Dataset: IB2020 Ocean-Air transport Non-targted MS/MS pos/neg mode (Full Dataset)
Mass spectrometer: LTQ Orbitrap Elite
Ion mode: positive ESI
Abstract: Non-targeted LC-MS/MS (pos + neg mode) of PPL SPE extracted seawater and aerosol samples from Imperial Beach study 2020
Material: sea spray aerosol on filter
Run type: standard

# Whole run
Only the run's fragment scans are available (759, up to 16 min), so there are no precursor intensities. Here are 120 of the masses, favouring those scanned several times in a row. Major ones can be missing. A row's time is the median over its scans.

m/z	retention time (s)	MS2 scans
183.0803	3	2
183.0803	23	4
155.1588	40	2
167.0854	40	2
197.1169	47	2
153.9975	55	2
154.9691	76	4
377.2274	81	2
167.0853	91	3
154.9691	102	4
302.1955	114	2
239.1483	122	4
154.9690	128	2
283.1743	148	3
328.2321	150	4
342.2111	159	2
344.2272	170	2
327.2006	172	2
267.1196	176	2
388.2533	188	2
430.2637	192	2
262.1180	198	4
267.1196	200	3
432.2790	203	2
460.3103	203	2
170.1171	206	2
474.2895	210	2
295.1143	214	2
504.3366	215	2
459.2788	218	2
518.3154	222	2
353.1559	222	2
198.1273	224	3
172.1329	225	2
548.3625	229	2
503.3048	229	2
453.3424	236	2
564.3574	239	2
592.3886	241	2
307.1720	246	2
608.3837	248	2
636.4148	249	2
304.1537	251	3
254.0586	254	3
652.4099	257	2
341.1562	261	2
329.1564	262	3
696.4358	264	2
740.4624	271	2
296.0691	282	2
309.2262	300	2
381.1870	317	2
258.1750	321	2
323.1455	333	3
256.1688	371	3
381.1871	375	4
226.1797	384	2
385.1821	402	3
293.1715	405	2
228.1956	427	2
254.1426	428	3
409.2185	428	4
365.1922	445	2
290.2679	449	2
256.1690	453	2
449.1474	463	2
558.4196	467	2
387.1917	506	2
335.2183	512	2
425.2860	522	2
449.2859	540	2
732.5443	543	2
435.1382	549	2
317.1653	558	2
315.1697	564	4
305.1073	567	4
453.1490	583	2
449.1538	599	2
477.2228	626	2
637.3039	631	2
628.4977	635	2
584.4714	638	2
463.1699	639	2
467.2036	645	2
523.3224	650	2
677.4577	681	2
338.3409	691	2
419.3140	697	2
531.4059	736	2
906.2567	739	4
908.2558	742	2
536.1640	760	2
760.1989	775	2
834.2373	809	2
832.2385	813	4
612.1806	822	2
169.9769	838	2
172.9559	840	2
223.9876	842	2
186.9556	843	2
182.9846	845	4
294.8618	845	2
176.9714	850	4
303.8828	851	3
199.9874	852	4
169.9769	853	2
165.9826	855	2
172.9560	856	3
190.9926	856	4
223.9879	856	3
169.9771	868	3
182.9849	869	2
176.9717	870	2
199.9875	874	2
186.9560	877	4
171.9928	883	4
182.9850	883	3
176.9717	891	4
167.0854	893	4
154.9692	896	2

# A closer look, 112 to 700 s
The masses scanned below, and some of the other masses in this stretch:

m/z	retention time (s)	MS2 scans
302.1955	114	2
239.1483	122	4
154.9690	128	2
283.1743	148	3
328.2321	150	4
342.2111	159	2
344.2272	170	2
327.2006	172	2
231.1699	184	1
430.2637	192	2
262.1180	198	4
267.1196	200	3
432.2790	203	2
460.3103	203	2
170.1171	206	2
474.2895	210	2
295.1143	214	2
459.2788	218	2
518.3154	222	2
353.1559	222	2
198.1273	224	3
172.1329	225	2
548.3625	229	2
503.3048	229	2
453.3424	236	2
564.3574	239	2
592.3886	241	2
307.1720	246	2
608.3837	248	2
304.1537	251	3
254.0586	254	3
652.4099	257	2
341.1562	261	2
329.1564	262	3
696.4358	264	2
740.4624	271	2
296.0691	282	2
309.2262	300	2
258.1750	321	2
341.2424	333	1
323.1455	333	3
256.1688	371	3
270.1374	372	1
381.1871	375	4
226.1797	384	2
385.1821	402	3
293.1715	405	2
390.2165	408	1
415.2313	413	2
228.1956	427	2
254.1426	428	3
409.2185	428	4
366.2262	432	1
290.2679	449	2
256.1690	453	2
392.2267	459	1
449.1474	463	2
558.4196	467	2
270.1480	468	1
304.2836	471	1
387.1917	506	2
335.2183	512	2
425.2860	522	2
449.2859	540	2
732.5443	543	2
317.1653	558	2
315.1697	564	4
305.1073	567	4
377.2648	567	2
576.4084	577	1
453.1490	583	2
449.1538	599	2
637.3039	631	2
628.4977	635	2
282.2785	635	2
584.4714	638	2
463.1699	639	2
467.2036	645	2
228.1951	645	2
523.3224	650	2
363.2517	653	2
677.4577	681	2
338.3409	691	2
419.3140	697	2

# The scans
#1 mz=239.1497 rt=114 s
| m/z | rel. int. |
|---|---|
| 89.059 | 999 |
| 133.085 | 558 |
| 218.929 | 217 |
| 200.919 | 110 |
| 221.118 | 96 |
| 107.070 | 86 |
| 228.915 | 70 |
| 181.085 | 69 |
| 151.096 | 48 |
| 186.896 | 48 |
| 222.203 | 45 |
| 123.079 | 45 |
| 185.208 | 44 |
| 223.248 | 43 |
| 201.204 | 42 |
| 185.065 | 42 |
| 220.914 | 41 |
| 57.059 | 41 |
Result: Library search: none. No formula scored well. Fragments with one fitting formula: 133.085 C6H13O3+, 107.070 C4H11O3+, 89.059 C4H9O2+. Commonly read as 133.085 (polyethylene glycol unit), 89.059 (polyethylene glycol unit), though other structures fit.

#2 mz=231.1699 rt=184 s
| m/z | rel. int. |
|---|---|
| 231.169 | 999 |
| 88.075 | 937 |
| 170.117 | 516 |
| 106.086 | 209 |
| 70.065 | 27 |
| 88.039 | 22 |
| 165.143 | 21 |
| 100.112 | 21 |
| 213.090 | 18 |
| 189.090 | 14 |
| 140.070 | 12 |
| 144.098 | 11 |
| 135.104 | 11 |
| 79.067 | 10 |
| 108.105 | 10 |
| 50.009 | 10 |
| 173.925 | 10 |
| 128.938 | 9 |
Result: Ion C11H23N2O3+, likely [M+H]+ of C11H22N2O3; structure open. Confidence 0.89.
Structure candidates for C11H22N2O3 [M+H]+, most likely first:
- O=C(NC1CCCCC1)OCCNCCO (in silico) (12%)
- 3-cyclohexyl-1,1-bis(2-hydroxyethyl)urea, O=C(NC1CCCCC1)N(CCO)CCO (9%)
- not listed (79%)
Annotated peaks:
- m/z 88.075 C4H10NO+ loss of C7H13NO2
- m/z 106.086 C4H12NO2+ loss of C7H11NO
- m/z 170.117 C9H16NO2+ loss of C2H7NO
- m/z 231.169 precursor

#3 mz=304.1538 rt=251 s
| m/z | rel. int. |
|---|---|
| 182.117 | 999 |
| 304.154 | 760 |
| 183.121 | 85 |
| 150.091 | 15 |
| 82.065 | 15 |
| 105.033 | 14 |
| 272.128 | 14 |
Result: [M+H]+, C17H21NO4, COC(=O)C1C(OC(=O)c2ccccc2)CC2CCC1N2C, Cocaine [level 2]. Class: Benzenoids / Benzene and substituted derivatives.
Annotated peaks:
- m/z 82.065 C5H8N+
- m/z 105.033 C7H5O+ benzoyl
- m/z 150.091 C9H12NO+ loss of C8H10O3
- m/z 182.117 C10H16NO2+ from *C1CC2CCC(C1C(=O)OC)N2C
- m/z 304.154 precursor

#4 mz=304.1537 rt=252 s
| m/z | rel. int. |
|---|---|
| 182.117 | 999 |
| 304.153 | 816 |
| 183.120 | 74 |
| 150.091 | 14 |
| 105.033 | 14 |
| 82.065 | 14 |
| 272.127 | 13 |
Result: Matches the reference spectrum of Cocaine. Formula C17H21NO4, ion [M+H]+, structure COC(=O)C1C(OC(=O)c2ccccc2)CC2CCC1N2C. Class: Benzene and substituted derivatives.
Annotated peaks:
- m/z 82.065 C5H8N+
- m/z 105.033 C7H5O+ benzoyl
- m/z 150.091 C9H12NO+ loss of C8H10O3
- m/z 182.117 C10H16NO2+ from *C1CC2CCC(C1C(=O)OC)N2C
- m/z 272.127 C16H18NO3+ loss of CH4O
- m/z 304.153 precursor

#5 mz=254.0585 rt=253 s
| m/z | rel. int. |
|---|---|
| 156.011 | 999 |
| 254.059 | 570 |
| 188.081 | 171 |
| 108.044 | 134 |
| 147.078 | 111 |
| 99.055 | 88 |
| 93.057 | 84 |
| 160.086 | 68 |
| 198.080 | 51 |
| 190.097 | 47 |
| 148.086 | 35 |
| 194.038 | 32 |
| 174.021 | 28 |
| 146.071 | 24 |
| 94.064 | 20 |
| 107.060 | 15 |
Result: Ion C10H12N3O3S+, likely [M+H]+ of C10H11N3O3S; structure open. Confidence 0.98. Class: Benzene and substituted derivatives.
Annotated peaks:
- m/z 99.055 C4H7N2O+ loss of C6H5NO2S
- m/z 108.044 C6H6NO+ loss of C4H6N2O2S
- m/z 147.078 C8H9N3+•
- m/z 156.011 C6H6NO2S+ loss of C4H6N2O
- m/z 160.086 C9H10N3+ loss of CH2O3S
- m/z 188.081 C10H10N3O+ loss of H2O2S
- m/z 190.097 C10H12N3O+ loss of O2S
- m/z 254.059 precursor

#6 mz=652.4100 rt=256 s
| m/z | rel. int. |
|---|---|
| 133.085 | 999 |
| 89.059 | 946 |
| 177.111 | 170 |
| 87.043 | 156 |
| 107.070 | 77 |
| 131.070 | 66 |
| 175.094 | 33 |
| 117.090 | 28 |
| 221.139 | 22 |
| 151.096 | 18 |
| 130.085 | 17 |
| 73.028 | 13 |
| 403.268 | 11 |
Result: C28H58O15, [M+NH4]+: HO-PEG14-OH or an isomer (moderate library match). C(COCCOCCOCCOCCOCCOCCO)OCCOCCOCCOCCOCCOCCOCCO.
Annotated peaks:
- m/z 87.043 C4H7O2+
- m/z 89.059 C4H9O2+
- m/z 117.090 C6H13O2+
- m/z 131.070 C6H11O3+
- m/z 133.085 C6H13O3+
- m/z 177.111 C8H17O4+

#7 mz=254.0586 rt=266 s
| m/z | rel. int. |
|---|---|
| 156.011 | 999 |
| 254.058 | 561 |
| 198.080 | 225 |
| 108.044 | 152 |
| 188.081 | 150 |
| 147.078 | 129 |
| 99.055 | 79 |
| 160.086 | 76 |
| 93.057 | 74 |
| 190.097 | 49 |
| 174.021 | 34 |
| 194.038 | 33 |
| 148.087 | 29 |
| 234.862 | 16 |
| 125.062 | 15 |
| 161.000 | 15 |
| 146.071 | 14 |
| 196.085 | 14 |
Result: Ion C10H12N3O3S+, likely [M+H]+ of C10H11N3O3S; structure open. Confidence 0.96. Class: Benzene and substituted derivatives.
Annotated peaks:
- m/z 99.055 C4H7N2O+ loss of C6H5NO2S
- m/z 108.044 C6H6NO+ loss of C4H6N2O2S
- m/z 147.078 C8H9N3+•
- m/z 156.011 C6H6NO2S+ loss of C4H6N2O
- m/z 160.086 C9H10N3+ loss of CH2O3S
- m/z 188.081 C10H10N3O+ loss of H2O2S
- m/z 190.097 C10H12N3O+ loss of O2S
- m/z 254.058 precursor

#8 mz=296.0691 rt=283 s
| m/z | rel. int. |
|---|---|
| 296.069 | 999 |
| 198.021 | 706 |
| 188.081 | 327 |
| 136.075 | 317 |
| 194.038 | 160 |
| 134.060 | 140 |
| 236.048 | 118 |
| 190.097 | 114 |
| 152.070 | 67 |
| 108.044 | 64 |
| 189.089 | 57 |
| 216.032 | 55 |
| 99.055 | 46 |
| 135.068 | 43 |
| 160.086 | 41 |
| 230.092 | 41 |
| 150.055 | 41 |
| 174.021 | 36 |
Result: [M+H]+, C12H13N3O4S, CC(=O)Nc1ccc(S(=O)(=O)Nc2cc(C)on2)cc1, Acetyl-sulfamethoxazole [level 2]. Compound class: Benzene and substituted derivatives.
Annotated peaks:
- m/z 99.055 C4H7N2O+ from *Nc1cc(C)on1
- m/z 108.044 C6H6NO+ loss of C6H8N2O3S
- m/z 134.060 C8H8NO+ from *c1ccc(NC(C)=O)cc1
- m/z 136.075 C8H10NO+ from *c1ccc(NC(C)=O)cc1
- m/z 150.055 C8H8NO2+ loss of C4H6N2O2S
- m/z 160.086 C9H10N3+ loss of C3H4O4S
- m/z 188.081 C10H10N3O+ loss of C2H4O3S
- m/z 190.097 C10H12N3O+ loss of C2H2O3S
- m/z 194.038 C8H8N3OS+ loss of C4H6O3
- m/z 198.021 C8H8NO3S+ from *S(=O)(=O)c1ccc(NC(C)=O)cc1
- m/z 230.092 C12H12N3O2+ loss of H2O2S
- m/z 236.048 C10H10N3O2S+ loss of C2H4O2
- m/z 296.069 precursor

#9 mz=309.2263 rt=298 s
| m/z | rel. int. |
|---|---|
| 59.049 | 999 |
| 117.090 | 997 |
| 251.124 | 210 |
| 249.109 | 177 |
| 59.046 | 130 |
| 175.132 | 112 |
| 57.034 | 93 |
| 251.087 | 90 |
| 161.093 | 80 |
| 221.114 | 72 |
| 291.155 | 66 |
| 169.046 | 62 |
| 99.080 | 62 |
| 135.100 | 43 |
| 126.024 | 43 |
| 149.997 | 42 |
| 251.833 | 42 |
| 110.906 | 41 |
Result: Ion C15H33O6+, likely [M+H]+ of C15H32O6; structure open. Confidence 0.98. Class: Organooxygen compounds.
Annotated peaks:
- m/z 57.034 C3H5O+
- m/z 59.049 C3H7O+
- m/z 99.080 C6H11O+
- m/z 117.090 C6H13O2+ loss of C9H20O4
- m/z 135.100 C6H15O3+ loss of C9H18O3
- m/z 175.132 C9H19O3+ loss of C6H14O3

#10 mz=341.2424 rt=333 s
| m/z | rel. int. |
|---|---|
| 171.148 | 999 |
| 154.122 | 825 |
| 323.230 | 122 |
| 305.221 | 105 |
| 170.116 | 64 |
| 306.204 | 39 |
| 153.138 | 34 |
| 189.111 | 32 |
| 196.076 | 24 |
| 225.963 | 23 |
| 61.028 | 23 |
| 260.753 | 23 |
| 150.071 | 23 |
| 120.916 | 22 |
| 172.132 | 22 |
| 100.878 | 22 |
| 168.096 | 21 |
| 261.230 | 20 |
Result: Ion C18H33N2O4+, likely [M+H]+ of C18H32N2O4; structure open. Confidence 0.87.
Annotated peaks:
- m/z 154.122 C9H16NO+ loss of C9H17NO3
- m/z 170.116 C9H16NO2+ loss of C9H17NO2
- m/z 171.148 C9H19N2O+ loss of C9H14O3
- m/z 305.221 C18H29N2O2+ loss of 2 H2O

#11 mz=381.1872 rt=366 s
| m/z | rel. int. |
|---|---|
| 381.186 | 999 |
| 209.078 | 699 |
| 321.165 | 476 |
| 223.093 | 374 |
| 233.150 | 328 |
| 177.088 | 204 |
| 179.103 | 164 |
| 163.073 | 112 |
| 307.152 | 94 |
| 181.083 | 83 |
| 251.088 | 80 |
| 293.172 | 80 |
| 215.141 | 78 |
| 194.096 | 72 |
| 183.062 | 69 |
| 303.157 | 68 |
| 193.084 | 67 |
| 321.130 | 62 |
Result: Ion C18H30NaO7+, likely [M+Na]+ of C18H30O7; structure open. Confidence 0.93.
Annotated peaks:
- m/z 163.073 C8H12NaO2+
- m/z 177.088 C9H14NaO2+
- m/z 179.103 C9H16NaO2+
- m/z 181.083 C8H14NaO3+
- m/z 183.062 C7H12NaO4+ loss of C11H18O3
- m/z 193.084 C11H13O3+
- m/z 209.078 C9H14NaO4+ loss of C9H16O3
- m/z 223.093 C10H16NaO4+ loss of C8H14O3
- m/z 233.150 C13H22NaO2+ loss of C5H8O5
- m/z 251.088 C11H16NaO5+ loss of C7H14O2
- m/z 293.172 C17H25O4+
- m/z 307.152 C17H23O5+
- m/z 321.130 C15H22NaO6+ loss of C3H8O
- m/z 321.165 C16H26NaO5+ loss of C2H4O2
- m/z 381.186 precursor

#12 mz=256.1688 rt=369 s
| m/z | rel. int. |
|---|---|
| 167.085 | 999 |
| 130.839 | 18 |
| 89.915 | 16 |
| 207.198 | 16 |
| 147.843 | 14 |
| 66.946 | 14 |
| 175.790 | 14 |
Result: The ion is C17H22NO+. Confidence 1.00. Class: Benzene and substituted derivatives.
Annotated peaks:
- m/z 167.085 C13H11+ loss of C4H11NO

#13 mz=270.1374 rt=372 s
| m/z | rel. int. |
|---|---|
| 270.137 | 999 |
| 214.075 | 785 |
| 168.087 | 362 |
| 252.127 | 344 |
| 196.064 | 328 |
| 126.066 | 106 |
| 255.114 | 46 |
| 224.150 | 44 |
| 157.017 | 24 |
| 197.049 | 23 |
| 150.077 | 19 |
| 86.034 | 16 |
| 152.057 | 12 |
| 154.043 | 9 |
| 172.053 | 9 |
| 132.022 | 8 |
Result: Ion C11H20N5OS+, likely [M+H]+ of C11H19N5OS; structure open. Confidence 0.99. Class: Triazines.
Structure candidates for C11H19N5OS [M+H]+, most likely first:
- CS(=O)c1nc(NC2CC2)nc(NC(C)(C)C)n1 (49%)
- not listed (51%)
Annotated peaks:
- m/z 126.066 C5H8N3O+ loss of C6H12N2S
- m/z 168.087 C6H10N5O+ loss of C5H10S
- m/z 196.064 C7H10N5S+ loss of C4H10O
- m/z 214.075 C7H12N5OS+ loss of C4H8
- m/z 224.150 C10H18N5O+ loss of CH2S
- m/z 252.127 C11H18N5S+ loss of H2O
- m/z 270.137 precursor

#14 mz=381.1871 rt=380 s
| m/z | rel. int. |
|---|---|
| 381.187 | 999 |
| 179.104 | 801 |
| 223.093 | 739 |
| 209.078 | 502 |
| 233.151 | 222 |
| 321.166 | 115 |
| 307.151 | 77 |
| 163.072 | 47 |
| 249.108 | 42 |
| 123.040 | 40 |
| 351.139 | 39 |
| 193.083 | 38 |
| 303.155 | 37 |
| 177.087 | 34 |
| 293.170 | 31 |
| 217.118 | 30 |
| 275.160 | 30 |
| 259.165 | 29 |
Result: Ion C18H30NaO7+, likely [M+Na]+ of C18H30O7; structure open. Confidence 0.97.
Annotated peaks:
- m/z 123.040 C5H8NaO2+
- m/z 163.072 C8H12NaO2+
- m/z 177.087 C9H14NaO2+
- m/z 179.104 C9H16NaO2+
- m/z 193.083 C9H14NaO3+ loss of C9H16O4
- m/z 209.078 C9H14NaO4+ loss of C9H16O3
- m/z 223.093 C10H16NaO4+ loss of C8H14O3
- m/z 233.151 C13H22NaO2+ loss of C5H8O5
- m/z 249.108 C12H18NaO4+ loss of C6H12O3
- m/z 303.155 C16H24NaO4+ loss of C2H6O3
- m/z 307.151 C15H24NaO5+ loss of C3H6O2
- m/z 321.166 C16H26NaO5+ loss of C2H4O2
- m/z 351.139 C16H24NaO7+ loss of C2H6
- m/z 381.187 precursor

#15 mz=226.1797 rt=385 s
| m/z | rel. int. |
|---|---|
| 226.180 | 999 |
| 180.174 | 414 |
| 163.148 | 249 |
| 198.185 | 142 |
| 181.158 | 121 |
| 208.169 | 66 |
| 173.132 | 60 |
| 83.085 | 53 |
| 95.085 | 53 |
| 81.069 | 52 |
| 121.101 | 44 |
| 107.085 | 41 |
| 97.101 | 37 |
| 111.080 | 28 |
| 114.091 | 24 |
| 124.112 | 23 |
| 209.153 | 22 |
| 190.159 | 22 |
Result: The ion is C13H24NO2+. Confidence 1.00.
Annotated peaks:
- m/z 81.069 C6H9+ loss of C7H15NO2
- m/z 83.085 C6H11+ loss of C7H13NO2
- m/z 95.085 C7H11+ loss of C6H13NO2
- m/z 97.101 C7H13+ loss of C6H11NO2
- m/z 107.085 C8H11+ loss of C5H13NO2
- m/z 111.080 C7H11O+ loss of C6H13NO
- m/z 114.091 C6H12NO+ loss of C7H12O
- m/z 121.101 C9H13+ loss of C4H11NO2
- m/z 124.112 C8H14N+ loss of C5H10O2
- m/z 163.148 C12H19+ loss of CH5NO2
- m/z 173.132 C13H17+ loss of 2 H2O + NH3
- m/z 180.174 C12H22N+ loss of CH2O2
- m/z 181.158 C12H21O+ loss of CH3NO
- m/z 190.159 C13H20N+ loss of 2 H2O
- m/z 198.185 C12H24NO+ loss of CO
- m/z 208.169 C13H22NO+ loss of H2O
- m/z 209.153 C13H21O2+ loss of NH3
- m/z 226.180 precursor

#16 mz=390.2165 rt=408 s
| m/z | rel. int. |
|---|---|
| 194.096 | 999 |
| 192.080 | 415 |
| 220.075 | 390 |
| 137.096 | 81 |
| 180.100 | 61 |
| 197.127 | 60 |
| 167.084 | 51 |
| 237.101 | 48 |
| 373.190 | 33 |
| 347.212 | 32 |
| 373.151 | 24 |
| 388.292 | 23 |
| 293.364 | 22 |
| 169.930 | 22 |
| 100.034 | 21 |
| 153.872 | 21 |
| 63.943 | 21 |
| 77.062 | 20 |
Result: Ion C24H28N3O2+, likely [M+H]+ of C24H27N3O2; structure open. Confidence 0.90.
Annotated peaks:
- m/z 137.096 C9H13O+
- m/z 167.084 C13H11+
- m/z 180.100 C10H14NO2+
- m/z 192.080 C14H10N+ loss of C10H18N2O2
- m/z 194.096 C14H12N+ loss of C10H16N2O2
- m/z 197.127 C10H17N2O2+ loss of C14H11N
- m/z 220.075 C15H10NO+ loss of C9H18N2O
- m/z 237.101 C15H13N2O+ loss of C9H15NO

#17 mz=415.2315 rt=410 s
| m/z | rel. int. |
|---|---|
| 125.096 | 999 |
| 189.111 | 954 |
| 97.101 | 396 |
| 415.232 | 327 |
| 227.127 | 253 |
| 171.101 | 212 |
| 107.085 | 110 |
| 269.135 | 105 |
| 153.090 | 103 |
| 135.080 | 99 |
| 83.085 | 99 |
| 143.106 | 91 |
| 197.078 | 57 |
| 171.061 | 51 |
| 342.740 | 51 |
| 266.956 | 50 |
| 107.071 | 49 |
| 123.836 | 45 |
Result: The ion is C21H35O8+. Confidence 0.96.
Annotated peaks:
- m/z 83.085 C6H11+
- m/z 97.101 C7H13+
- m/z 107.085 C8H11+
- m/z 125.096 C8H13O+
- m/z 135.080 C9H11O+
- m/z 143.106 C8H15O2+
- m/z 153.090 C9H13O2+
- m/z 171.101 C9H15O3+
- m/z 189.111 C9H17O4+
- m/z 227.127 C12H19O4+ loss of C9H16O4
- m/z 415.232 precursor

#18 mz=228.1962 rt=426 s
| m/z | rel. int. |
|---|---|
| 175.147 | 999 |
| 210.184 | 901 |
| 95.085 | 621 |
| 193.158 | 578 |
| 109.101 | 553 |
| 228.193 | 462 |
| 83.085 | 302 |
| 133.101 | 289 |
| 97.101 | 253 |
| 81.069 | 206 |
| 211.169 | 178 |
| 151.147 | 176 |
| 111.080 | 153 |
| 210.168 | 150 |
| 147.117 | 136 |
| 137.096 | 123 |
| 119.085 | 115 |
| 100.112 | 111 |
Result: Ion C13H26NO2+, likely [M+H]+ of C13H25NO2; structure open. Confidence 0.95. Class: Fatty Acyls.
Structure candidates for C13H25NO2 [M+H]+, most likely first:
- 13-aminotridec-8-enoic acid, NCCCCC=CCCCCCCC(=O)O (32%)
- not listed (68%)
Annotated peaks:
- m/z 81.069 C6H9+ loss of C7H17NO2
- m/z 83.085 C6H11+ loss of C7H15NO2
- m/z 95.085 C7H11+ loss of C6H15NO2
- m/z 97.101 C7H13+ loss of C6H13NO2
- m/z 100.112 C6H14N+ loss of C7H12O2
- m/z 109.101 C8H13+ loss of C5H13NO2
- m/z 111.080 C7H11O+ loss of C6H15NO
- m/z 119.085 C9H11+
- m/z 133.101 C10H13+
- m/z 147.117 C11H15+
- m/z 151.147 C11H19+ loss of C2H7NO2
- m/z 175.147 C13H19+ loss of 2 H2O + NH3
- m/z 193.158 C13H21O+ loss of H2O + NH3
- m/z 210.184 C13H24NO+ loss of H2O
- m/z 211.169 C13H23O2+ loss of NH3
- m/z 228.193 precursor

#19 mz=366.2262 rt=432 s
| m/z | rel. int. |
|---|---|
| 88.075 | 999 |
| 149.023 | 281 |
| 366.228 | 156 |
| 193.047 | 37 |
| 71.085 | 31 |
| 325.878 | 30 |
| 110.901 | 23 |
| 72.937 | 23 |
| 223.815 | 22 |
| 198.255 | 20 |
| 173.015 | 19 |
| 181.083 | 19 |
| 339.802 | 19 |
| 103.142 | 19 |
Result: Ion C20H32NO5+, likely [M+H]+ of C20H31NO5; structure open. Confidence 0.98. Class: Benzene and substituted derivatives.
Annotated peaks:
- m/z 88.075 C4H10NO+
- m/z 149.023 C8H5O3+
- m/z 366.228 precursor

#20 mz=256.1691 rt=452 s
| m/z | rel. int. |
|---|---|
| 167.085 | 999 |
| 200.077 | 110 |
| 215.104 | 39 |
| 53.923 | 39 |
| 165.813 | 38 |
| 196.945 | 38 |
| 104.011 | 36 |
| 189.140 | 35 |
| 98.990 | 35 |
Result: The ion is C17H22NO+. Confidence 0.97. Class: Benzene and substituted derivatives. A better scan would help confirm this.
Annotated peaks:
- m/z 167.085 C13H11+ loss of C4H11NO

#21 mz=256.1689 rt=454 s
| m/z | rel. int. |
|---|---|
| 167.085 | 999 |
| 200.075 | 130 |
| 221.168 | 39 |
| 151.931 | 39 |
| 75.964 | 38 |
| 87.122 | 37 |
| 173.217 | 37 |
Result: The ion is C17H22NO+. Confidence 0.99. Class: Benzene and substituted derivatives.
Annotated peaks:
- m/z 167.085 C13H11+ loss of C4H11NO

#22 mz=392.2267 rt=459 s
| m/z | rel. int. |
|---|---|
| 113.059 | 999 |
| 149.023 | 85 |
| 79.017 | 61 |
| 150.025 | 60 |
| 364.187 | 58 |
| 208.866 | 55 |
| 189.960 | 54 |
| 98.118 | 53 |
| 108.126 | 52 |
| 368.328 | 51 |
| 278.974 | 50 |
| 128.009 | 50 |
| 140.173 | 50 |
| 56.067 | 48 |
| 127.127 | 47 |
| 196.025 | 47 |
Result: Tentative composition C18H34NO8+. This ion alone may not settle the call. Confidence 0.75.
Annotated peaks:
- m/z 79.017 C5H3O+
- m/z 113.059 C6H9O2+
- m/z 149.023 C8H5O3+

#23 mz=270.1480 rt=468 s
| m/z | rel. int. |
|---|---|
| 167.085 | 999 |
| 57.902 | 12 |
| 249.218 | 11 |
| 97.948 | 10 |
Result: The ion is C17H20NO2+. Confidence 0.98.
Annotated peaks:
- m/z 167.085 C13H11+ loss of C4H9NO2

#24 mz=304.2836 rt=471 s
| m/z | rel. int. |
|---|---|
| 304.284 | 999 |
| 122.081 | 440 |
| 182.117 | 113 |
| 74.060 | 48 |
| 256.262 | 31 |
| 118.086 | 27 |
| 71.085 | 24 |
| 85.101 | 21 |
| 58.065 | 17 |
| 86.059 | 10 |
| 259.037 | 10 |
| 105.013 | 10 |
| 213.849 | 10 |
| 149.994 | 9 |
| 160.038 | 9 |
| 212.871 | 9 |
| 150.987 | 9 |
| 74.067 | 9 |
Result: The ion is C17H38NO3+. Confidence 0.95.
Structure candidates for C17H37NO3 [M+H]+, most likely first:
- N,N-bis(2-hydroxyethyl)tridecan-1-amine oxide, CCCCCCCCCCCCC[N+]([O-])(CCO)CCO (39%)
- not listed (61%)
Annotated peaks:
- m/z 71.085 C5H11+
- m/z 74.060 C3H8NO+
- m/z 85.101 C6H13+
- m/z 118.086 C5H12NO2+ loss of C12H26O
- m/z 122.081 C4H12NO3+ loss of C13H26
- m/z 256.262 C16H34NO+ loss of CH4O2
- m/z 304.284 precursor

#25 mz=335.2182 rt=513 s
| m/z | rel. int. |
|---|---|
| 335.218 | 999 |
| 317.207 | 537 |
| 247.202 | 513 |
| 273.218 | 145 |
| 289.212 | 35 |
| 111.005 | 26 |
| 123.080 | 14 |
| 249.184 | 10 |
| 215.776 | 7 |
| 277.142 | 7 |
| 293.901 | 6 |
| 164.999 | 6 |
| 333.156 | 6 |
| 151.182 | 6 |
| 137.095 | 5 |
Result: Ion C18H32NaO4+, likely [M+Na]+ of C18H32O4; structure open. Confidence 0.99.
Annotated peaks:
- m/z 111.005 C3H4NaO3+
- m/z 247.202 C15H28NaO+ loss of C3H4O3
- m/z 273.218 C17H30NaO+ loss of CH2O3
- m/z 289.212 C17H30NaO2+ loss of CH2O2
- m/z 317.207 C18H30NaO3+ loss of H2O
- m/z 335.218 precursor

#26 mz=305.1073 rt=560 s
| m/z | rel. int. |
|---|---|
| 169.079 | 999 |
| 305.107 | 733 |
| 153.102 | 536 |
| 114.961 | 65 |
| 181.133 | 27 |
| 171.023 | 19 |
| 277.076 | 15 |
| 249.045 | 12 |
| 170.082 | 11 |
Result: Best structure, with high confidence: diazinon, CCOP(=S)(OCC)Oc1cc(C)nc(C(C)C)n1 (C12H21N2O3PS, [M+H]+). Confidence 0.93. Class: Carboxylic acids and derivatives.
Structure candidates for C12H21N2O3PS [M+H]+, most likely first:
- diazinon, CCOP(=S)(OCC)Oc1cc(C)nc(C(C)C)n1 (93%)
- not listed (7%)
Annotated peaks:
- m/z 114.961 H4O3PS+ loss of C12H18N2
- m/z 169.079 C8H13N2S+ loss of C4H9O3P
- m/z 305.107 precursor

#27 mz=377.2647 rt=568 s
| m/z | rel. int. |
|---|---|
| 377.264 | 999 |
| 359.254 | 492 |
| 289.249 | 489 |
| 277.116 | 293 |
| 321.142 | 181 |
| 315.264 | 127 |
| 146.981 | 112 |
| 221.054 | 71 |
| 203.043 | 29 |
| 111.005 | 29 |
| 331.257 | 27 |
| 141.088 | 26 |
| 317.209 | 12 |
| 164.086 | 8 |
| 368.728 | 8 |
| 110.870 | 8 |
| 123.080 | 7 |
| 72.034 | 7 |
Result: Ion C21H38NaO4+, likely [M+Na]+ of C21H38O4; structure open. Confidence 0.98.
Annotated peaks:
- m/z 111.005 C3H4NaO3+
- m/z 141.088 C6H14NaO2+
- m/z 289.249 C18H34NaO+ loss of C3H4O3
- m/z 315.264 C20H36NaO+ loss of CH2O3
- m/z 359.254 C21H36NaO3+ loss of H2O
- m/z 377.264 precursor

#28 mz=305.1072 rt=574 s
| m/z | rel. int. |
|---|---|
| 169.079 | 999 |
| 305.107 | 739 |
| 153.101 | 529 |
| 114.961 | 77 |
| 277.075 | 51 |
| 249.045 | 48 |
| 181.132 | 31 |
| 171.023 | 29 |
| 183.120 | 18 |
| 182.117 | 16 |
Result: Best structure, with high confidence: diazinon, CCOP(=S)(OCC)Oc1cc(C)nc(C(C)C)n1 (C12H21N2O3PS, [M+H]+). Confidence 0.93. Class: Carboxylic acids and derivatives.
Structure candidates for C12H21N2O3PS [M+H]+, most likely first:
- diazinon, CCOP(=S)(OCC)Oc1cc(C)nc(C(C)C)n1 (93%)
- not listed (7%)
Annotated peaks:
- m/z 114.961 H4O3PS+ loss of C12H18N2
- m/z 169.079 C8H13N2S+ loss of C4H9O3P
- m/z 249.045 C8H14N2O3PS+ loss of C4H8
- m/z 277.075 C10H18N2O3PS+ loss of C2H4
- m/z 305.107 precursor

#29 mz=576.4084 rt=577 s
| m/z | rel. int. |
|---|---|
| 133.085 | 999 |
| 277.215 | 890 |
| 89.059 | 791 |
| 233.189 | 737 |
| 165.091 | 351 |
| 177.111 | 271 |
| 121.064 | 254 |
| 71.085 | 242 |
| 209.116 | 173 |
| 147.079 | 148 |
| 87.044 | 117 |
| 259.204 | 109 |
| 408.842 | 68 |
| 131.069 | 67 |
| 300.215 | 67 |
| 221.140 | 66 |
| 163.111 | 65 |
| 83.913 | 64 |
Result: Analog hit: Nonoxynol-9 | CCCCCCCCCc1ccc(OCCOCCOCCOCCOCCOCCOCCOCCOCCO)cc1 | [M+NH4]+ | delta -58.0419 | -C3H6O. Likely C30H54O9, observed as [M+NH4]+. Treat the relationship as a lead only.
Annotated peaks:
- m/z 71.085 C5H11+
- m/z 87.044 C4H7O2+
- m/z 89.059 C4H9O2+
- m/z 121.064 C8H9O+
- m/z 131.069 C6H11O3+
- m/z 133.085 C6H13O3+
- m/z 147.079 C10H11O+
- m/z 163.111 C11H15O+
- m/z 165.091 C10H13O2+
- m/z 177.111 C8H17O4+
- m/z 209.116 C12H17O3+
- m/z 233.189 C16H25O+
- m/z 277.215 C18H29O2+

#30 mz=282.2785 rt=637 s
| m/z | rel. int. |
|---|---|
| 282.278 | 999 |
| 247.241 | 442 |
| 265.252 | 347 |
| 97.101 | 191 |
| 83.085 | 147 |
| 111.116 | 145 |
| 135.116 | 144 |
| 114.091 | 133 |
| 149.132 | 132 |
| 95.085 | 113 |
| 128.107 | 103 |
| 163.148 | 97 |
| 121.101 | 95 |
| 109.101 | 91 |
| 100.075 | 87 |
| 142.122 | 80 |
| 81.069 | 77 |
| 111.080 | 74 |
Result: Ion C18H36NO+, likely [M+H]+ of C18H35NO; structure open. Confidence 0.84. Class: Fatty Acyls.
Annotated peaks:
- m/z 81.069 C6H9+
- m/z 83.085 C6H11+ loss of C12H25NO
- m/z 95.085 C7H11+ loss of C11H25NO
- m/z 97.101 C7H13+ loss of C11H23NO
- m/z 100.075 C5H10NO+ loss of C13H26
- m/z 109.101 C8H13+ loss of C10H23NO
- m/z 111.080 C7H11O+ loss of C11H25N
- m/z 111.116 C8H15+ loss of C10H21NO
- m/z 114.091 C6H12NO+ loss of C12H24
- m/z 121.101 C9H13+
- m/z 128.107 C7H14NO+ loss of C11H22
- m/z 135.116 C10H15+
- m/z 142.122 C8H16NO+ loss of C10H20
- m/z 149.132 C11H17+
- m/z 247.241 C18H31+ loss of H2O + NH3
- m/z 265.252 C18H33O+ loss of NH3
- m/z 282.278 precursor

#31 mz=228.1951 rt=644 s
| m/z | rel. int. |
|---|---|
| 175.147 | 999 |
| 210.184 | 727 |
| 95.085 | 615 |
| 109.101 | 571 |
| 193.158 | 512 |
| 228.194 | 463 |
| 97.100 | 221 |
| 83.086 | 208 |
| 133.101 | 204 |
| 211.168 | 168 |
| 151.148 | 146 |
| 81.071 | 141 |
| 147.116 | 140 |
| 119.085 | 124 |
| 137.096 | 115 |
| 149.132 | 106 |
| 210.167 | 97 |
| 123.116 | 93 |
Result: The ion is C13H26NO2+. Confidence 1.00. Class: Fatty Acyls.
Annotated peaks:
- m/z 95.085 C7H11+ loss of C6H15NO2
- m/z 97.100 C7H13+ loss of C6H13NO2
- m/z 109.101 C8H13+ loss of C5H13NO2
- m/z 119.085 C9H11+
- m/z 123.116 C9H15+ loss of C4H11NO2
- m/z 133.101 C10H13+
- m/z 147.116 C11H15+
- m/z 149.132 C11H17+
- m/z 151.148 C11H19+ loss of C2H7NO2
- m/z 175.147 C13H19+ loss of 2 H2O + NH3
- m/z 193.158 C13H21O+ loss of H2O + NH3
- m/z 210.184 C13H24NO+ loss of H2O
- m/z 211.168 C13H23O2+ loss of NH3
- m/z 228.194 precursor

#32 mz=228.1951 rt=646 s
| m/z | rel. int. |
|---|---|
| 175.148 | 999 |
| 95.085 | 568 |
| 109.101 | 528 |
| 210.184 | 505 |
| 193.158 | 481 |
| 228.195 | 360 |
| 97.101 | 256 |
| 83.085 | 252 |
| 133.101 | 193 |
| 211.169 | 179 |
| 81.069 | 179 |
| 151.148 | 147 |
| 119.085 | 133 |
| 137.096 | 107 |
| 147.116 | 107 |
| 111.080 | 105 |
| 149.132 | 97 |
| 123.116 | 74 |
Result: The ion is C13H26NO2+. Confidence 1.00. Class: Fatty Acyls.
Annotated peaks:
- m/z 81.069 C6H9+ loss of C7H17NO2
- m/z 83.085 C6H11+ loss of C7H15NO2
- m/z 95.085 C7H11+ loss of C6H15NO2
- m/z 97.101 C7H13+ loss of C6H13NO2
- m/z 109.101 C8H13+ loss of C5H13NO2
- m/z 111.080 C7H11O+ loss of C6H15NO
- m/z 119.085 C9H11+
- m/z 123.116 C9H15+ loss of C4H11NO2
- m/z 133.101 C10H13+
- m/z 147.116 C11H15+
- m/z 149.132 C11H17+
- m/z 151.148 C11H19+ loss of C2H7NO2
- m/z 175.148 C13H19+ loss of 2 H2O + NH3
- m/z 193.158 C13H21O+ loss of H2O + NH3
- m/z 210.184 C13H24NO+ loss of H2O
- m/z 211.169 C13H23O2+ loss of NH3
- m/z 228.195 precursor

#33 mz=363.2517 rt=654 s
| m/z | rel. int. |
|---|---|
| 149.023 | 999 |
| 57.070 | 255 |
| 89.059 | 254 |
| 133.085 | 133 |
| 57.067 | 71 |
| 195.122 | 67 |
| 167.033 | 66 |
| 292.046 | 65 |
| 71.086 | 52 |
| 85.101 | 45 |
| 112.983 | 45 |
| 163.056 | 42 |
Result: Ion C22H35O4+, likely [M+H]+ of C22H34O4; structure open. Confidence 0.97. Class: Benzene and substituted derivatives.
Structure candidates for C22H34O4 [M+H]+, most likely first:
- Diisoheptyl phthalate, CC(C)CCCCOC(=O)c1ccccc1C(=O)OCCCCC(C)C (20%)
- Diheptyl phthalate, CCCCCCCOC(=O)c1ccccc1C(=O)OCCCCCCC (20%)
- bis(2,4-dimethylpentan-3-yl) benzene-1,2-dicarboxylate, CC(C)C(OC(=O)c1ccccc1C(=O)OC(C(C)C)C(C)C)C(C)C (5%)
- not listed (55%)
Annotated peaks:
- m/z 57.070 C4H9+
- m/z 71.086 C5H11+
- m/z 85.101 C6H13+
- m/z 149.023 C8H5O3+
- m/z 167.033 C8H7O4+ loss of C14H28

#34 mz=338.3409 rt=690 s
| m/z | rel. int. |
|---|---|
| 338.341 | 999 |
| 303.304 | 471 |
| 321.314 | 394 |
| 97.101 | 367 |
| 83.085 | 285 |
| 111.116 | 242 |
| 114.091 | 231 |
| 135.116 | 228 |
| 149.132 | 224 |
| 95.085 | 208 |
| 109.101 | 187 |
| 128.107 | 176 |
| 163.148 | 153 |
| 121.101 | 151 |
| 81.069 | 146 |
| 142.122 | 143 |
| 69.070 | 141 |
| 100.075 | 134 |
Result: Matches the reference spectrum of FA 22:1 amide: C22H43NO, ion [M+H]+. Compound class: fatty acid amide.
Annotated peaks:
- m/z 81.069 C6H9+
- m/z 83.085 C6H11+
- m/z 95.085 C7H11+
- m/z 97.101 C7H13+
- m/z 100.075 C5H10NO+
- m/z 109.101 C8H13+
- m/z 111.116 C8H15+
- m/z 114.091 C6H12NO+
- m/z 121.101 C9H13+
- m/z 128.107 C7H14NO+
- m/z 135.116 C10H15+
- m/z 142.122 C8H16NO+ loss of C14H28
- m/z 149.132 C11H17+
- m/z 163.148 C12H19+
- m/z 303.304 C22H39+ loss of H2O + NH3
- m/z 321.314 C22H41O+ loss of NH3
- m/z 338.341 precursor

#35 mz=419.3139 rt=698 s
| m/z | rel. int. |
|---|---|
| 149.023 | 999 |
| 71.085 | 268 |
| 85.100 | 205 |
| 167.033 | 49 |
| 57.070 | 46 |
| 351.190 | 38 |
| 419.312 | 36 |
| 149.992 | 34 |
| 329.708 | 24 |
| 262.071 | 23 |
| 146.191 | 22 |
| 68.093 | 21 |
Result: Ion C26H43O4+; neutral C26H42O4, RDBE 6; structure open.
Annotated peaks:
- m/z 57.070 C4H9+
- m/z 71.085 C5H11+
- m/z 85.100 C6H13+
- m/z 149.023 C8H5O3+
- m/z 167.033 C8H7O4+
- m/z 419.312 precursor

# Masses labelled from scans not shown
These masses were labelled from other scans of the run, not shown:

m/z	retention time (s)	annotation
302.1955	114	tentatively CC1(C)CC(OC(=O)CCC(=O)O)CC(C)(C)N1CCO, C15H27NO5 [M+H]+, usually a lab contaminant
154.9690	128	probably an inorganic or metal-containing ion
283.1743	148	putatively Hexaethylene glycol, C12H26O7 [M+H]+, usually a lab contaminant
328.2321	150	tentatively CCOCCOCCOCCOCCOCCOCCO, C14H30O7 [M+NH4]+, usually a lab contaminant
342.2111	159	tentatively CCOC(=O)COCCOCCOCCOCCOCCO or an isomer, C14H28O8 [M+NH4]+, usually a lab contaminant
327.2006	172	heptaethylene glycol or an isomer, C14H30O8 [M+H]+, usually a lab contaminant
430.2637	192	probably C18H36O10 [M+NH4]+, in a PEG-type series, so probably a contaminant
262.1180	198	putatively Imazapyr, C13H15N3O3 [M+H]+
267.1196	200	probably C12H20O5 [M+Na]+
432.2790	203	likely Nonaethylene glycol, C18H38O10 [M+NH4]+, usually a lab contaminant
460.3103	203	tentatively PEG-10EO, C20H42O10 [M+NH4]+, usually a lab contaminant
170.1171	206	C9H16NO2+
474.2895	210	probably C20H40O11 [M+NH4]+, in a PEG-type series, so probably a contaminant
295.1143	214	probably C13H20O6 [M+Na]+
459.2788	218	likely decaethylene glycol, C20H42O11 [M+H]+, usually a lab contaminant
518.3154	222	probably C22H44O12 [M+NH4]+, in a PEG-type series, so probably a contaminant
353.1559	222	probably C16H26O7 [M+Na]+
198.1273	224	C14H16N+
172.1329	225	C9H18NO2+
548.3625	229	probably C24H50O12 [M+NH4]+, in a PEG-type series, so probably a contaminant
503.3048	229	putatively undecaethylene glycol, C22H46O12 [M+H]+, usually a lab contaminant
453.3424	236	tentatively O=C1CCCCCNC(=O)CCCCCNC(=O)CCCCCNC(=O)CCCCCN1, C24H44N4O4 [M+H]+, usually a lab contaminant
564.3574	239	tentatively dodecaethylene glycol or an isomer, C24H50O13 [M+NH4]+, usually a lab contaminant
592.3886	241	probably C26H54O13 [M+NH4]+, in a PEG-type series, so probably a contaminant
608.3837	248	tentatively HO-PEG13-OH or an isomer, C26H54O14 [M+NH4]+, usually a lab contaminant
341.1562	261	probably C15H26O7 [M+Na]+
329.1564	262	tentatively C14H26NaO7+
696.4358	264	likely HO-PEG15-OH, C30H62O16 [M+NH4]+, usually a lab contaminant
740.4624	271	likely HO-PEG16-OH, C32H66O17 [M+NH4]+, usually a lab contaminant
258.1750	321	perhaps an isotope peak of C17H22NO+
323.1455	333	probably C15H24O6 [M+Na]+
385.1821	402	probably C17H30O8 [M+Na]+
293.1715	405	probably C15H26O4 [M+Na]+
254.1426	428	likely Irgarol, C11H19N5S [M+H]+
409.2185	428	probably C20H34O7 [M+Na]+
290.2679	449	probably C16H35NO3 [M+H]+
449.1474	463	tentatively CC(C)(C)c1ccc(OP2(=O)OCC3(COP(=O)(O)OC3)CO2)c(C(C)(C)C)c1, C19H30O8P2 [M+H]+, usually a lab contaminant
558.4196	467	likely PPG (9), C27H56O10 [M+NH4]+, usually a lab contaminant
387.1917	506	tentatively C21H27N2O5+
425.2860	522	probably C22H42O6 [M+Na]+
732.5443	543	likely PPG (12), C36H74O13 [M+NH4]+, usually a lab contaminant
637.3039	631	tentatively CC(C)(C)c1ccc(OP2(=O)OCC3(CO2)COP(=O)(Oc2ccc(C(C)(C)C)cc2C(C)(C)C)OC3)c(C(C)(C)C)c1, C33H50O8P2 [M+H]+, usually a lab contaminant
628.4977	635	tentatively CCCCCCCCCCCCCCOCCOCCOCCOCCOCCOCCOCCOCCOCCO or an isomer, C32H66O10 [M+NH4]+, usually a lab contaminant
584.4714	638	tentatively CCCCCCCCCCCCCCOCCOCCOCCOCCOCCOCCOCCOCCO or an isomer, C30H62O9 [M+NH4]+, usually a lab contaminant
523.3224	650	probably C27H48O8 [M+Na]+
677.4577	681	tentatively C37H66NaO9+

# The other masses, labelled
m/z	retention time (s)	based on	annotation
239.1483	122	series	probably a PEG-type polymer or detergent, one of a series 44.026 Da apart in neutral mass
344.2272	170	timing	probably [M+NH4]+ of the molecule that gives 327.2006 (heptaethylene glycol or an isomer), usually a lab contaminant
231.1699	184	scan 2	probably C11H22N2O3 [M+H]+
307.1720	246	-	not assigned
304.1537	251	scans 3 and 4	putatively Cocaine, C17H21NO4 [M+H]+
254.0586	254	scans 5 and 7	probably C10H11N3O3S [M+H]+
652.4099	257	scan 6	tentatively HO-PEG14-OH or an isomer, C28H58O15 [M+NH4]+, usually a lab contaminant
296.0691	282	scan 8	putatively Acetyl-sulfamethoxazole, C12H13N3O4S [M+H]+
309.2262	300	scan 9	probably C15H32O6 [M+H]+
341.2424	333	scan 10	probably C18H32N2O4 [M+H]+
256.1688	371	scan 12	C17H22NO+
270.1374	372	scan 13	probably C11H19N5OS [M+H]+
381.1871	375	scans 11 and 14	probably C18H30O7 [M+Na]+
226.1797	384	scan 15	C13H24NO2+
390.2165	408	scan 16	probably C24H27N3O2 [M+H]+
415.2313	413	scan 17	C21H35O8+
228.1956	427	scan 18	probably C13H25NO2 [M+H]+
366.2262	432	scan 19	probably C20H31NO5 [M+H]+
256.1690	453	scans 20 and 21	probably C17H22NO+
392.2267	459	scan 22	tentatively C18H34NO8+
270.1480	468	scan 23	C17H20NO2+
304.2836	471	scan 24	C17H38NO3+
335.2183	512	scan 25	probably C18H32O4 [M+Na]+
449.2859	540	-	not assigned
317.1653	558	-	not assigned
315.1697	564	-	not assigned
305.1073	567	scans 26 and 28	diazinon, C12H21N2O3PS [M+H]+
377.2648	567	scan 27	probably C21H38O4 [M+Na]+
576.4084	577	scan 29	probably C30H54O9 [M+NH4]+
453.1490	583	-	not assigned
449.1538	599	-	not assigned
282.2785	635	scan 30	probably C18H35NO [M+H]+
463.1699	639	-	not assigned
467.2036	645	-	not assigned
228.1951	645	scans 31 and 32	C13H26NO2+
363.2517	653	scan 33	probably C22H34O4 [M+H]+
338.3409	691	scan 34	putatively FA 22:1 amide, C22H43NO [M+H]+, usually a lab contaminant
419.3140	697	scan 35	C26H43O4+

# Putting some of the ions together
- At 172 s, 2 masses probably come from one molecule, heptaethylene glycol or an isomer (C14H30O8), usually a lab contaminant: 327.2006 [M+H]+ and 344.2272 [M+NH4]+.